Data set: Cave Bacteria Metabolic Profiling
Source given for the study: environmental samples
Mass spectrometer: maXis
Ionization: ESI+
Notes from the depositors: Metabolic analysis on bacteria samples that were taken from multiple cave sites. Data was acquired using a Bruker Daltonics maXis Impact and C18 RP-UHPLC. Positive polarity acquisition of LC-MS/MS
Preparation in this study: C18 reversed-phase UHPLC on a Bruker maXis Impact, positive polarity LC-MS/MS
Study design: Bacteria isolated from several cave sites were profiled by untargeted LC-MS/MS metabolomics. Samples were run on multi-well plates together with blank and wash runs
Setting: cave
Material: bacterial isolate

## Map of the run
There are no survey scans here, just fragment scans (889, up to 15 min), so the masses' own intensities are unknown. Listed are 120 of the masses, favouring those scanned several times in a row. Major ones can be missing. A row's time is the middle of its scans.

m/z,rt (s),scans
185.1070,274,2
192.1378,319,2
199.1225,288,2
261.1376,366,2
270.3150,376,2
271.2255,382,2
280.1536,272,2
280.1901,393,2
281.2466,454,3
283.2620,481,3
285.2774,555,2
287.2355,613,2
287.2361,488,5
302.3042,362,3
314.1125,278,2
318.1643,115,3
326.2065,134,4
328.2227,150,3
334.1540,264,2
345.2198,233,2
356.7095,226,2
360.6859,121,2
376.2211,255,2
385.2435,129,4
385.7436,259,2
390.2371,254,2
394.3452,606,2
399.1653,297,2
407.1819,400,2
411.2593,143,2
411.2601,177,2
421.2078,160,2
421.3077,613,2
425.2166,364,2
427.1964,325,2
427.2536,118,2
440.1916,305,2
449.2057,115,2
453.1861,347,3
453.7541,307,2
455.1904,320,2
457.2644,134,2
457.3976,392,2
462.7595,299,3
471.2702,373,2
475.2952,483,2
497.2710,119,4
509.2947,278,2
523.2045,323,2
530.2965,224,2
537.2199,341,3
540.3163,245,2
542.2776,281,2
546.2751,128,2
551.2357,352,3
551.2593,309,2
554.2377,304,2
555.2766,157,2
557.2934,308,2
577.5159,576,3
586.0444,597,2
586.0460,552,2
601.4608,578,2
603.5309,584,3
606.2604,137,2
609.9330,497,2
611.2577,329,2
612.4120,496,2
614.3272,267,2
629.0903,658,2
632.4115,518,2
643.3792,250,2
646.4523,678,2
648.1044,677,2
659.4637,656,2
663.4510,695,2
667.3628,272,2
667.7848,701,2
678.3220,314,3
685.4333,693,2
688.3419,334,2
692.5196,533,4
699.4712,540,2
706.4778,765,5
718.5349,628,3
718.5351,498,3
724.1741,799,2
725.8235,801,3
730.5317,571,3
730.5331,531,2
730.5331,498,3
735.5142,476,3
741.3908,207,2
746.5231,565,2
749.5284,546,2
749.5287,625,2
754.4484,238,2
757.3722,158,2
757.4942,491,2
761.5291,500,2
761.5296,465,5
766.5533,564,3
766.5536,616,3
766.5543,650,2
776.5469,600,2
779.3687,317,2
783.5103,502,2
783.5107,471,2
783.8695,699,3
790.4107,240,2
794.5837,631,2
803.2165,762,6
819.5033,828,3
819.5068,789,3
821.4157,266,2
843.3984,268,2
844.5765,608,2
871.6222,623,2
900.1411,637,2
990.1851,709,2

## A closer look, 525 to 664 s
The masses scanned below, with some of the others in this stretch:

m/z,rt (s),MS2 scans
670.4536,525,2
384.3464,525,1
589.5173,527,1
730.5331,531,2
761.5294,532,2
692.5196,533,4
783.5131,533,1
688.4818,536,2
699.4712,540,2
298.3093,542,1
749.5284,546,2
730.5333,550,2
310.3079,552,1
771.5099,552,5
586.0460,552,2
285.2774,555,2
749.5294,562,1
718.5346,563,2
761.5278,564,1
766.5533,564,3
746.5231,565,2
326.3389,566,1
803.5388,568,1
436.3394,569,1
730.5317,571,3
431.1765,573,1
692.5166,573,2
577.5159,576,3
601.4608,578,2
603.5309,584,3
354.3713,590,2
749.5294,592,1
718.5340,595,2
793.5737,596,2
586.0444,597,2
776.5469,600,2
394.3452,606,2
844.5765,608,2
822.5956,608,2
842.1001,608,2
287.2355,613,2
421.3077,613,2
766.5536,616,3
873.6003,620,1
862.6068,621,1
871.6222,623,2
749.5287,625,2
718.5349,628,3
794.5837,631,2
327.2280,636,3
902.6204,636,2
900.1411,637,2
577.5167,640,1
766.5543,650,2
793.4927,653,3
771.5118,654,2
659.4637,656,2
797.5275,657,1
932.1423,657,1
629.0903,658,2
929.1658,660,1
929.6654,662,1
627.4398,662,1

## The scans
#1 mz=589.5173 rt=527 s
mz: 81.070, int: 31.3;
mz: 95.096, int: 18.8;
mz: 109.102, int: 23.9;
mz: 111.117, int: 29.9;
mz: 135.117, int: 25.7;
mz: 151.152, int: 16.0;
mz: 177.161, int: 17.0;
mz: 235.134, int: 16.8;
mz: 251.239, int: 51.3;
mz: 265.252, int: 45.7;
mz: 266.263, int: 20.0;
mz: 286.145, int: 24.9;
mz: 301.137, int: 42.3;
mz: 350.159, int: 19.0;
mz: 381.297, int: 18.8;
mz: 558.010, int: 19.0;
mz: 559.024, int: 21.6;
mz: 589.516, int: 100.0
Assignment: Low-mass fragments fit 111.117 C8H15+, 109.102 C8H13+.

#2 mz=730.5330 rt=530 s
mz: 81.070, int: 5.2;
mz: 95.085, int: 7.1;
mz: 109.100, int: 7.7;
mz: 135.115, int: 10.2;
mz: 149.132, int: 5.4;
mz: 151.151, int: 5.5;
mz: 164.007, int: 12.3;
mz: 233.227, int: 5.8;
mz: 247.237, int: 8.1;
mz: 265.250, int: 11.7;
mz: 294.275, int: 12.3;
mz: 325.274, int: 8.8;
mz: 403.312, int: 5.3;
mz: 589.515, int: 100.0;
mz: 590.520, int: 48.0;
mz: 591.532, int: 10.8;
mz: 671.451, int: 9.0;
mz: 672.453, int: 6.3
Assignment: Composition C40H77NO8P+; not identified further.
Peak formulas, by exact mass: m/z 81.070 C6H9+ | m/z 95.085 C7H11+ | m/z 109.100 C8H13+ | m/z 149.132 C11H17+ | m/z 233.227 C17H29+ | m/z 265.250 C18H33O+ | m/z 325.274 C20H37O3+ | m/z 672.453 C36H67NO8P+ (loss of C4H10)

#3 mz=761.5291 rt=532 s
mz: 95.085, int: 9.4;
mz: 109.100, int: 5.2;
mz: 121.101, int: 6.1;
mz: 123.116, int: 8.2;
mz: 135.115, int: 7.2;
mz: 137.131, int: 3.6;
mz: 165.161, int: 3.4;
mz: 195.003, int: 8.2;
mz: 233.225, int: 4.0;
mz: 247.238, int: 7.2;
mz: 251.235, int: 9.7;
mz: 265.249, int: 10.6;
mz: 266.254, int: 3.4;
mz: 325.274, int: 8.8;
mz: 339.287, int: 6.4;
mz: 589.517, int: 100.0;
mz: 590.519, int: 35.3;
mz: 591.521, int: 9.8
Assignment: Ion C41H78O10P+, likely [M+H]+ of C41H77O10P; structure open.
Peak formulas, by exact mass: m/z 95.085 C7H11+ | m/z 109.100 C8H13+ | m/z 121.101 C9H13+ | m/z 123.116 C9H15+ | m/z 135.115 C10H15+ | m/z 251.235 C17H31O+ | m/z 325.274 C20H37O3+ | m/z 339.287 C21H39O3+

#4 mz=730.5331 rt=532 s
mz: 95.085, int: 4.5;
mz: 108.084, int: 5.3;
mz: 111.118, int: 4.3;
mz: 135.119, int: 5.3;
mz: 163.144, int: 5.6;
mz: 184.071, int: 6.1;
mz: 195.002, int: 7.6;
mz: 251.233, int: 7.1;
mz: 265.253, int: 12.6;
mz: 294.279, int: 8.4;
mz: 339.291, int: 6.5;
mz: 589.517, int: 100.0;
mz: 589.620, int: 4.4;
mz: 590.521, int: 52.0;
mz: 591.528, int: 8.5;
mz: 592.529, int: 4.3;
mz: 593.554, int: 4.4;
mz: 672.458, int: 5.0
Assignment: Composition C40H77NO8P+; not identified further. Class: Glycerophospholipids.
Peak formulas, by exact mass: m/z 95.085 C7H11+ | m/z 111.118 C8H15+ | m/z 135.119 C10H15+ | m/z 265.253 C18H33O+ | m/z 294.279 C19H36NO+ | m/z 339.291 C21H39O3+ | m/z 589.517 C38H69O4+ (loss of C2H8NO4P) | m/z 593.554 C38H73O4+ (loss of C2H4NO4P) | m/z 672.458 C36H67NO8P+ (loss of C4H10)

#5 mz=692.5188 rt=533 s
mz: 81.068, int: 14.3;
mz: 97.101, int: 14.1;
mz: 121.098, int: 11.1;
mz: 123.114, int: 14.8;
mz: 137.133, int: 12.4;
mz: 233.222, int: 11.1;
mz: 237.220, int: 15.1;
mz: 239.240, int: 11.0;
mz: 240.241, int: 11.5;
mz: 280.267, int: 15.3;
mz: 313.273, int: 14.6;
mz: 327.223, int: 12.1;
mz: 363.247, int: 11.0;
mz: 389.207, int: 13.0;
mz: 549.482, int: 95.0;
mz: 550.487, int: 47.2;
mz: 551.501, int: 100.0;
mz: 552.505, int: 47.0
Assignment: Level 3: PE 32:0 | C37H74NO8P | [M+H]+.
Peak formulas, by exact mass: m/z 97.101 C7H13+ | m/z 137.133 C10H17+ | m/z 237.220 C16H29O+ | m/z 280.267 C18H34NO+ | m/z 313.273 C19H37O3+ | m/z 551.501 C35H67O4+ (loss of C2H8NO4P)

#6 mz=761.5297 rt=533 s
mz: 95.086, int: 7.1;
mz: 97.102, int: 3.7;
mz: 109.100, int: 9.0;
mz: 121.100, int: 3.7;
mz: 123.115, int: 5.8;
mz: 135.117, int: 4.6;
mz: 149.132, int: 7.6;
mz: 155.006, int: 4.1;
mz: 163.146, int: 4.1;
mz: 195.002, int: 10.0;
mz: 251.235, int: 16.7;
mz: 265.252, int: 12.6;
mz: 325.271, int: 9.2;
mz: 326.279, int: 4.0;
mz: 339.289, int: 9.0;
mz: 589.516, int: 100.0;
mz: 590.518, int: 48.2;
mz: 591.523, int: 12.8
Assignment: Ion C41H78O10P+, likely [M+H]+ of C41H77O10P; structure open.
Peak formulas, by exact mass: m/z 95.086 C7H11+ | m/z 109.100 C8H13+ | m/z 123.115 C9H15+ | m/z 135.117 C10H15+ | m/z 149.132 C11H17+ | m/z 251.235 C17H31O+ | m/z 265.252 C18H33O+ | m/z 325.271 C20H37O3+ | m/z 339.289 C21H39O3+

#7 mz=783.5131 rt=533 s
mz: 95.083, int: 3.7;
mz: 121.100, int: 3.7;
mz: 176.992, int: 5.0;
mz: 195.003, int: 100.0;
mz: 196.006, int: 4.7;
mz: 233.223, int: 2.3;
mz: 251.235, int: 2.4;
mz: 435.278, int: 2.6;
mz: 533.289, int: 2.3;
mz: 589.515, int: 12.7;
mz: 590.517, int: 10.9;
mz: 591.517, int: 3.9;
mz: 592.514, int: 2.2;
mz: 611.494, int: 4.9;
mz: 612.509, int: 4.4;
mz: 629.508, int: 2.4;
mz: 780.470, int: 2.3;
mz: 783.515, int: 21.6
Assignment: Appears at about the same time as scan 3, and together they fit one molecule, C41H77O10P, as [M+H]+ there and [M+Na]+ here. So this ion is probably C41H77NaO10P+.
Peak formulas, by exact mass: m/z 176.992 C3H7NaO5P+ | m/z 195.003 C3H9NaO6P+ | m/z 783.515 C41H77NaO10P+ precursor

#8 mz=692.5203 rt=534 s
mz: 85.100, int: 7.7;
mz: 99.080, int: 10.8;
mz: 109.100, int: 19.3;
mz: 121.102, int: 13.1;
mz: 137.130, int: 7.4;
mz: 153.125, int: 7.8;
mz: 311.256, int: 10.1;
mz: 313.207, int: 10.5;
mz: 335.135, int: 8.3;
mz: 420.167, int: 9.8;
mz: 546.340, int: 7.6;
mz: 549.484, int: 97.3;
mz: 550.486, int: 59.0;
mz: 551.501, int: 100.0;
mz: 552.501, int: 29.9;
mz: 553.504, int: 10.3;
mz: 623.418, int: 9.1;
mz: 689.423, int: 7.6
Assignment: phosphatidylethanolamine; PE 32:0; C37H74NO8P; [M+H]+. Only the total of carbons and double bonds is known.
Peak formulas, by exact mass: m/z 85.100 C6H13+ | m/z 99.080 C6H11O+ | m/z 109.100 C8H13+ | m/z 121.102 C9H13+ | m/z 311.256 C19H35O3+ | m/z 550.486 C34H64NO4+ | m/z 551.501 C35H67O4+ (loss of C2H8NO4P) | m/z 552.501 C34H66NO4+ (loss of C3H9O4P)

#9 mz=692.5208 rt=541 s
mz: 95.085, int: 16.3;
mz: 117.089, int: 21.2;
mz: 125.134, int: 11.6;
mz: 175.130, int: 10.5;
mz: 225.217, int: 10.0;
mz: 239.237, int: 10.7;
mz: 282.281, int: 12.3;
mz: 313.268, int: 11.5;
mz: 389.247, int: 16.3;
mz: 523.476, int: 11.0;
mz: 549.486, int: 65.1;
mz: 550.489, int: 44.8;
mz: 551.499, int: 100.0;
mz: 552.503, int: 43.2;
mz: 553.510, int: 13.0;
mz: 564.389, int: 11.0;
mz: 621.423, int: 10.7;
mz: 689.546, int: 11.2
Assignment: phosphatidylethanolamine; PE 32:0; C37H74NO8P; [M+H]+. Only the total of carbons and double bonds is known.
Peak formulas, by exact mass: m/z 95.085 C7H11+ | m/z 125.134 C9H17+ | m/z 239.237 C16H31O+ | m/z 282.281 C18H36NO+ | m/z 389.247 C20H38O5P+ | m/z 523.476 C33H63O4+ (loss of C4H12NO4P)

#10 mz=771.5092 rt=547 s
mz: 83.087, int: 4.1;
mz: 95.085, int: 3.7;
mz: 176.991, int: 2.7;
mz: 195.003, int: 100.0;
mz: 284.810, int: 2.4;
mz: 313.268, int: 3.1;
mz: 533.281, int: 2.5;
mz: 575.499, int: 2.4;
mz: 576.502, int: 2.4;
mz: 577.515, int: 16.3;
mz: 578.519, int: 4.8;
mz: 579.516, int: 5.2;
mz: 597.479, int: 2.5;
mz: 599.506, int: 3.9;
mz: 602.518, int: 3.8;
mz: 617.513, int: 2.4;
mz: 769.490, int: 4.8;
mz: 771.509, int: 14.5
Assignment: Ion C40H77NaO10P+, likely [M+Na]+ of C40H77O10P; structure open.
Peak formulas, by exact mass: m/z 83.087 C6H11+ | m/z 195.003 C3H9NaO6P+ | m/z 771.509 C40H77NaO10P+ precursor

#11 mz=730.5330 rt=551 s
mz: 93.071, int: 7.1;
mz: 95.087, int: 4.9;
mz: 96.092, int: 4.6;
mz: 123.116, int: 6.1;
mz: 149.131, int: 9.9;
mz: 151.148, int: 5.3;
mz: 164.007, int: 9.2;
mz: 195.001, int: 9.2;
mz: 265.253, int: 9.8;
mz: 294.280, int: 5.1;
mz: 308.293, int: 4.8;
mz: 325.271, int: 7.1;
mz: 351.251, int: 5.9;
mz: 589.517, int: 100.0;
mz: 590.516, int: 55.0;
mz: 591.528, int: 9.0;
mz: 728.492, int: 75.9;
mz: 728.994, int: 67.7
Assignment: Best ion formula, uncertain: C40H77NO8P+.
Peak formulas, by exact mass: m/z 93.071 C7H9+ | m/z 95.087 C7H11+ | m/z 123.116 C9H15+ | m/z 149.131 C11H17+ | m/z 151.148 C11H19+ | m/z 265.253 C18H33O+ | m/z 294.280 C19H36NO+ | m/z 308.293 C20H38NO+ | m/z 325.271 C20H37O3+ | m/z 351.251 C21H35O4+ | m/z 589.517 C38H69O4+ (loss of C2H8NO4P) | m/z 590.516 C37H68NO4+ (loss of C3H9O4P)

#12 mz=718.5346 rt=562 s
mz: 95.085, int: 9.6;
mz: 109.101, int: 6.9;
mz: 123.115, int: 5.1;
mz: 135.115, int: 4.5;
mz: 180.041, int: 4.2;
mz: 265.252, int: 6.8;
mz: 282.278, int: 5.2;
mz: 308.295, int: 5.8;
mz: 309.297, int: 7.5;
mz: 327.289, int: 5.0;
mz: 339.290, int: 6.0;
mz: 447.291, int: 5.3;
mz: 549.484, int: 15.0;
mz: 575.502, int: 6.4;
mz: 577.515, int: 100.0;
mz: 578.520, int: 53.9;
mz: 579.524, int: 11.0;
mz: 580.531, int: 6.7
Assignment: Lipid: PE 34:1 (C39H76NO8P, [M+H]+).
Peak formulas, by exact mass: m/z 95.085 C7H11+ | m/z 109.101 C8H13+ | m/z 123.115 C9H15+ | m/z 180.041 C5H11NO4P+ | m/z 265.252 C18H33O+ | m/z 282.278 C18H36NO+ | m/z 308.295 C20H38NO+ | m/z 327.289 C20H39O3+ | m/z 339.290 C21H39O3+ | m/z 580.531 C36H70NO4+ (loss of C3H7O4P)

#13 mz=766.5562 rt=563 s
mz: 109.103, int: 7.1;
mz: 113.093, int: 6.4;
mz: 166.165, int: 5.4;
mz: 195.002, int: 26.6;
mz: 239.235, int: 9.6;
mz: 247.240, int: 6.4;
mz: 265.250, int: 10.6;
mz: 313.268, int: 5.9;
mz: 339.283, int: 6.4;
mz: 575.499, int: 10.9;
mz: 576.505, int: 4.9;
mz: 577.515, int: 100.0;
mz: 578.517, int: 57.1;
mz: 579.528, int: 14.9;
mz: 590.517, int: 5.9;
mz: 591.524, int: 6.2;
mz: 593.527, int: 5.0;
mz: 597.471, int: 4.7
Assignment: Composition C40H81NO10P+; not identified further.
Peak formulas, by exact mass: m/z 109.103 C8H13+ | m/z 239.235 C16H31O+ | m/z 247.240 C18H31+ | m/z 578.517 C36H68NO4+ | m/z 590.517 C37H68NO4+ | m/z 593.527 C34H74O5P+ (loss of C6H7NO5) | m/z 597.471 C35H65O7+

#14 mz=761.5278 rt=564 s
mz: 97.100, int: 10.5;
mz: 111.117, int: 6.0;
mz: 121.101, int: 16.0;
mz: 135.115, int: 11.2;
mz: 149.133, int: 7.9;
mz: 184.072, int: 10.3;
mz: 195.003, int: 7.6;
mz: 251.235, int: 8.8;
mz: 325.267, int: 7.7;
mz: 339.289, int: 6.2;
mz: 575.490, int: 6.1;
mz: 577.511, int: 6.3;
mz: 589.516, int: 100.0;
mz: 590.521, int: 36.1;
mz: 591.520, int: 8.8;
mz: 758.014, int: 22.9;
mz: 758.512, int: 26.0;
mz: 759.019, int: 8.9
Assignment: Ion C41H78O10P+, likely [M+H]+ of C41H77O10P; structure open. Class: Glycerophospholipids.
Peak formulas, by exact mass: m/z 97.100 C7H13+ | m/z 111.117 C8H15+ | m/z 121.101 C9H13+ | m/z 149.133 C11H17+ | m/z 251.235 C17H31O+ | m/z 339.289 C21H39O3+

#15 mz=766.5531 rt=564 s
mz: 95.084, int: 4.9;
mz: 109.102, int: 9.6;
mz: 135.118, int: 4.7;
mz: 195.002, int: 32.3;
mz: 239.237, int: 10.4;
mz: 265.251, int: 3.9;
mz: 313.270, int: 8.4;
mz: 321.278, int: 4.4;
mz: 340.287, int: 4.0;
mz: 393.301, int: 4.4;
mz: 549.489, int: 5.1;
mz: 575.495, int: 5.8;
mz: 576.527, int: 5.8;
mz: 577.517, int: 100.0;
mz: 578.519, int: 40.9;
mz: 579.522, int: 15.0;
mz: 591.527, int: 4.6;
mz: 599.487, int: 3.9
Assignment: Best ion formula, uncertain: C40H81NO10P+.
Peak formulas, by exact mass: m/z 95.084 C7H11+ | m/z 109.102 C8H13+ | m/z 135.118 C10H15+ | m/z 239.237 C16H31O+ | m/z 321.278 C21H37O2+ | m/z 340.287 C20H38NO3+ | m/z 393.301 C24H41O4+ | m/z 549.489 C35H65O4+

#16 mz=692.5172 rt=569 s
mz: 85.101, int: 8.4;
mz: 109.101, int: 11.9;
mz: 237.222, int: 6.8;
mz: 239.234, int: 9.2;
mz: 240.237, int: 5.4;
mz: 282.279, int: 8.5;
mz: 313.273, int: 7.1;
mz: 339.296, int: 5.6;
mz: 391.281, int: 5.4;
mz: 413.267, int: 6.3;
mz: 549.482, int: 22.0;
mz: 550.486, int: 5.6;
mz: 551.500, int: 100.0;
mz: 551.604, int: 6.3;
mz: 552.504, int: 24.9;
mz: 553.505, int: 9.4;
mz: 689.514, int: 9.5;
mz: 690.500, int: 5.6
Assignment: Composition C37H75NO8P+; not identified further.
Peak formulas, by exact mass: m/z 85.101 C6H13+ | m/z 109.101 C8H13+ | m/z 237.222 C16H29O+ | m/z 282.279 C18H36NO+ | m/z 313.273 C19H37O3+ | m/z 413.267 C19H42O7P+ | m/z 551.500 C35H67O4+ (loss of C2H8NO4P)

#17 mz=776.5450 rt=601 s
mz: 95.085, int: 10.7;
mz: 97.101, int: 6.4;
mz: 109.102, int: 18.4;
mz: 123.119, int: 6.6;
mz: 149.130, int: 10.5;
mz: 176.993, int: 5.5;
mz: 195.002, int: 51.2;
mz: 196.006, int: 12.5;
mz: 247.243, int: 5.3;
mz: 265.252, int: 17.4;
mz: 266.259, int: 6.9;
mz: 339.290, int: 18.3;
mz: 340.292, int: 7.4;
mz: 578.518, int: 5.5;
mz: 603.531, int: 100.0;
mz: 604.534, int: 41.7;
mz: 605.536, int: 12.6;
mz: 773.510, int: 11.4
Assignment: Low-mass fragments fit 109.102 C8H13+, 97.101 C7H13+.

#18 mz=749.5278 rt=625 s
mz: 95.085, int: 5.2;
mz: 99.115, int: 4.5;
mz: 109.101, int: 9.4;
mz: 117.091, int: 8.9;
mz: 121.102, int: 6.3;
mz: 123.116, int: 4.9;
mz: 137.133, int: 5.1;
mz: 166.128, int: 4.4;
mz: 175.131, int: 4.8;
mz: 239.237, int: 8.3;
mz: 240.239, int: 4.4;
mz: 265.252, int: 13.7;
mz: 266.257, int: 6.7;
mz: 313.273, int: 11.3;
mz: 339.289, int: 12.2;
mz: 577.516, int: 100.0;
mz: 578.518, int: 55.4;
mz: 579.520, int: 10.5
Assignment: Ion C40H78O10P+, likely [M+H]+ of C40H77O10P; structure open.
Peak formulas, by exact mass: m/z 95.085 C7H11+ | m/z 99.115 C7H15+ | m/z 109.101 C8H13+ | m/z 117.091 C6H13O2+ | m/z 121.102 C9H13+ | m/z 123.116 C9H15+ | m/z 137.133 C10H17+ | m/z 239.237 C16H31O+ | m/z 265.252 C18H33O+ | m/z 313.273 C19H37O3+ | m/z 339.289 C21H39O3+

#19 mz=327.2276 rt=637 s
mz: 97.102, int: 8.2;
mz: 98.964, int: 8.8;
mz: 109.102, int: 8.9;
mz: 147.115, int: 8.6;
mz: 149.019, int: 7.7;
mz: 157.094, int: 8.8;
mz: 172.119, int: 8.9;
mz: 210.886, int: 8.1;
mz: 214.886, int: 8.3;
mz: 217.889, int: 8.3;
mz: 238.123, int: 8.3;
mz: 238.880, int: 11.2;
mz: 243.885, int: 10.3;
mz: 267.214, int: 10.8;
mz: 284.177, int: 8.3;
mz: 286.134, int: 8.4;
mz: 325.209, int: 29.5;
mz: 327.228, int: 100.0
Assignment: Low-mass fragments fit 109.102 C8H13+, 97.102 C7H13+.

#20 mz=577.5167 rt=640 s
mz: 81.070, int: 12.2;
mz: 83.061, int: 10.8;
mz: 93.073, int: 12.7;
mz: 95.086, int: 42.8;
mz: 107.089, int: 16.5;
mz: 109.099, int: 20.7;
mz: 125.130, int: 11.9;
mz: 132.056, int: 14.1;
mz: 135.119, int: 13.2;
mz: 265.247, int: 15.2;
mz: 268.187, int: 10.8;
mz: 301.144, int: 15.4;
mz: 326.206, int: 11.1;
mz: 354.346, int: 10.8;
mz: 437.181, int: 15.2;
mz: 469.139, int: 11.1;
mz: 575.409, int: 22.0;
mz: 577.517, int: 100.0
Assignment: Low-mass fragments fit 95.086 C7H11+, 83.061 C4H7N2+.

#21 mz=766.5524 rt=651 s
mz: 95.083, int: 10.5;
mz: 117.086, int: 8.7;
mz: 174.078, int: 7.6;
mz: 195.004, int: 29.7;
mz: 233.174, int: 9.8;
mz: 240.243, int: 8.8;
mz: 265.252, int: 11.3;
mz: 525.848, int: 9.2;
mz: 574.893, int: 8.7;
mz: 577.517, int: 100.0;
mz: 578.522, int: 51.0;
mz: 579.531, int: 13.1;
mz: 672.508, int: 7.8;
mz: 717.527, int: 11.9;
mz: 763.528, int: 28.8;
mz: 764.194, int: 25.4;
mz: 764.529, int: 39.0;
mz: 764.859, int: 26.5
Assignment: Best ion formula, uncertain: C40H81NO10P+.
Peak formulas, by exact mass: m/z 174.078 C7H12NO4+ | m/z 195.004 C5H8O6P+ | m/z 233.174 C12H25O4+ | m/z 265.252 C18H33O+ | m/z 578.522 C33H73NO4P+ (loss of C7H8O6)

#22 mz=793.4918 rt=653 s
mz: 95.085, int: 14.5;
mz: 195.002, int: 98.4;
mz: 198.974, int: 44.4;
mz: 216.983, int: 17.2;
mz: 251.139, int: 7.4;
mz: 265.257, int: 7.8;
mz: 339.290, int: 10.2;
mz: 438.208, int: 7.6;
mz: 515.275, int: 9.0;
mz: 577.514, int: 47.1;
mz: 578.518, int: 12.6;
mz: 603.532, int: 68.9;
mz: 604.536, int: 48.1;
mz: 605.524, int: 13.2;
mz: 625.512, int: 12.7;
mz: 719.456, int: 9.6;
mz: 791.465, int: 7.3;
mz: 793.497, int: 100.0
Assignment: Best ion formula, uncertain: C42H75NaO10P+. This scan alone may not settle the call.
Peak formulas, by exact mass: m/z 195.002 C3H9NaO6P+ | m/z 719.456 C39H69NaO8P+ (loss of C3H6O2) | m/z 793.497 C42H75NaO10P+ precursor

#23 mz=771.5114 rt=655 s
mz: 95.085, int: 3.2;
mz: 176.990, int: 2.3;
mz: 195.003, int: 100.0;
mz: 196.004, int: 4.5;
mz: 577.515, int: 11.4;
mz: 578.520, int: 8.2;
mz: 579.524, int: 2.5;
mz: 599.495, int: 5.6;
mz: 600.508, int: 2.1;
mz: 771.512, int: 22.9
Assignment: Ion C40H77NaO10P+, likely [M+Na]+ of C40H77O10P; structure open. Class: Glycerophospholipids.
Peak formulas, by exact mass: m/z 195.003 C3H9NaO6P+ | m/z 771.512 C40H77NaO10P+ precursor

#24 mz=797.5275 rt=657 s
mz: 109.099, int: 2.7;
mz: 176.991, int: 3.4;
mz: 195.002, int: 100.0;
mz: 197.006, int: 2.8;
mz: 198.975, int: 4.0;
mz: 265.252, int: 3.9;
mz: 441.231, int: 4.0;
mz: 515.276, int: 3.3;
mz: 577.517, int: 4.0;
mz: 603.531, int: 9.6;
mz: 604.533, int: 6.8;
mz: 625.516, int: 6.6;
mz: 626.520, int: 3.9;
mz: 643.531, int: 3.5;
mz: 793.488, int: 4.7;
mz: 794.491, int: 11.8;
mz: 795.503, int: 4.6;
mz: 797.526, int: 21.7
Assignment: Best ion formula, uncertain: C42H79NaO10P+.
Peak formulas, by exact mass: m/z 195.002 C3H9NaO6P+ | m/z 198.975 C5H5NaO5P+ | m/z 797.526 C42H79NaO10P+ precursor

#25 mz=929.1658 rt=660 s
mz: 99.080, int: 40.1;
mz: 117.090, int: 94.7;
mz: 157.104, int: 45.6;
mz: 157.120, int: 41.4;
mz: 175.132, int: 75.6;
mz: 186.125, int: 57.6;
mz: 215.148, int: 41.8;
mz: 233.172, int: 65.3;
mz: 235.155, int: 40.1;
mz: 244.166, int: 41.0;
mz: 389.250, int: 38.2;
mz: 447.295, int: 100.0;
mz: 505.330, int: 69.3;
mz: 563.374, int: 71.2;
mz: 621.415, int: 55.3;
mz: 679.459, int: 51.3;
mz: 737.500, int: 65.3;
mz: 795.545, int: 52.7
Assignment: No annotation.

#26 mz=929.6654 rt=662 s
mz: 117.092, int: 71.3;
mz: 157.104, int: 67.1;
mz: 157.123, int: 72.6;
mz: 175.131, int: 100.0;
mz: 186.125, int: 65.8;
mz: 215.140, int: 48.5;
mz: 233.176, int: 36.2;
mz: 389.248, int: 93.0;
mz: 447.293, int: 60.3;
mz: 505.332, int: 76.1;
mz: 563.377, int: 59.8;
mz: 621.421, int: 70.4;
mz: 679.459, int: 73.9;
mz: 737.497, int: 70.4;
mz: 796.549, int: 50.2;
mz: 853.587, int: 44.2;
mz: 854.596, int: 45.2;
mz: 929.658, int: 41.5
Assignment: No confident match or formula.

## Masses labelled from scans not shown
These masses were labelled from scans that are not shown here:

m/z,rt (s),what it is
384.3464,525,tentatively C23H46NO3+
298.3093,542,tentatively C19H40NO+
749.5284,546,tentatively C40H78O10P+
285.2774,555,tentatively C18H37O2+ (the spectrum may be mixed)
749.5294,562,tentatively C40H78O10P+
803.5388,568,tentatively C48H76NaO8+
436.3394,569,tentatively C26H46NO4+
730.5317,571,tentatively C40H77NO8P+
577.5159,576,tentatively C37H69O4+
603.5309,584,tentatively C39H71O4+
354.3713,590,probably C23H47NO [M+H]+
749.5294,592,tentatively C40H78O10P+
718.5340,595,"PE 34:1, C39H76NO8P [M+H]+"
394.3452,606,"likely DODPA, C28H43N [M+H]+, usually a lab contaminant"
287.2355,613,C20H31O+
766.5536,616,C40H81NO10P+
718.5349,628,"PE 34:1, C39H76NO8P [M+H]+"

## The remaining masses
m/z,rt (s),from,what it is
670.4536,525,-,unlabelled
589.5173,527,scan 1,unlabelled
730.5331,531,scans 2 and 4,C40H77NO8P+
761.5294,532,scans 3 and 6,probably C41H77O10P [M+H]+
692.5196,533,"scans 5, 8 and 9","PE 32:0, C37H74NO8P [M+H]+"
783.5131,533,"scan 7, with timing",probably [M+Na]+ of the molecule that gives 761.5294 (C41H77O10P)
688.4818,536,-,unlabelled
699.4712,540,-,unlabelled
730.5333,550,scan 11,tentatively C40H77NO8P+
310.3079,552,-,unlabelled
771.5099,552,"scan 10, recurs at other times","probably C40H77O10P [M+Na]+ (perhaps background, or a peak's tail)"
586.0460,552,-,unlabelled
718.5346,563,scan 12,"PE 34:1, C39H76NO8P [M+H]+"
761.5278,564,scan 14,probably C41H77O10P [M+H]+
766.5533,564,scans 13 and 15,C40H81NO10P+
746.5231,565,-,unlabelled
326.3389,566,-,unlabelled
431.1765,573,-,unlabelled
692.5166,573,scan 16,C37H75NO8P+
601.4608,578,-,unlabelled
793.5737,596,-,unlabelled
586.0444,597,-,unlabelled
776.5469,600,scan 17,unlabelled
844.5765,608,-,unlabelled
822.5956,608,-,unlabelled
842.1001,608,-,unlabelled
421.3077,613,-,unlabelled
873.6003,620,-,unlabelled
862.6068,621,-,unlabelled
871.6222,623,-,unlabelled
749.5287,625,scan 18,probably C40H77O10P [M+H]+
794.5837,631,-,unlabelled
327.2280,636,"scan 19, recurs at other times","unlabelled (perhaps background, or a peak's tail)"
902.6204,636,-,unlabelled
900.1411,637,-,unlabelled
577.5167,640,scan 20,unlabelled
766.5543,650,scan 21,tentatively C40H81NO10P+
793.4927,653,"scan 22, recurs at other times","tentatively C42H75NaO10P+ (perhaps background, or a peak's tail)"
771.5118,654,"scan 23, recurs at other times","probably C40H77O10P [M+Na]+ (perhaps background, or a peak's tail)"
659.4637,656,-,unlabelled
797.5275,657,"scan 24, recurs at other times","tentatively C42H79NaO10P+ (perhaps background, or a peak's tail)"
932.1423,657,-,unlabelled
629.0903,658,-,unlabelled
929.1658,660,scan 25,unlabelled
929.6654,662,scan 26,unlabelled
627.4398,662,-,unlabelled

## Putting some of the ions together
- At 532 s, 2 masses probably come from one molecule, C41H77O10P: 761.5294 [M+H]+ and 783.5131 [M+Na]+.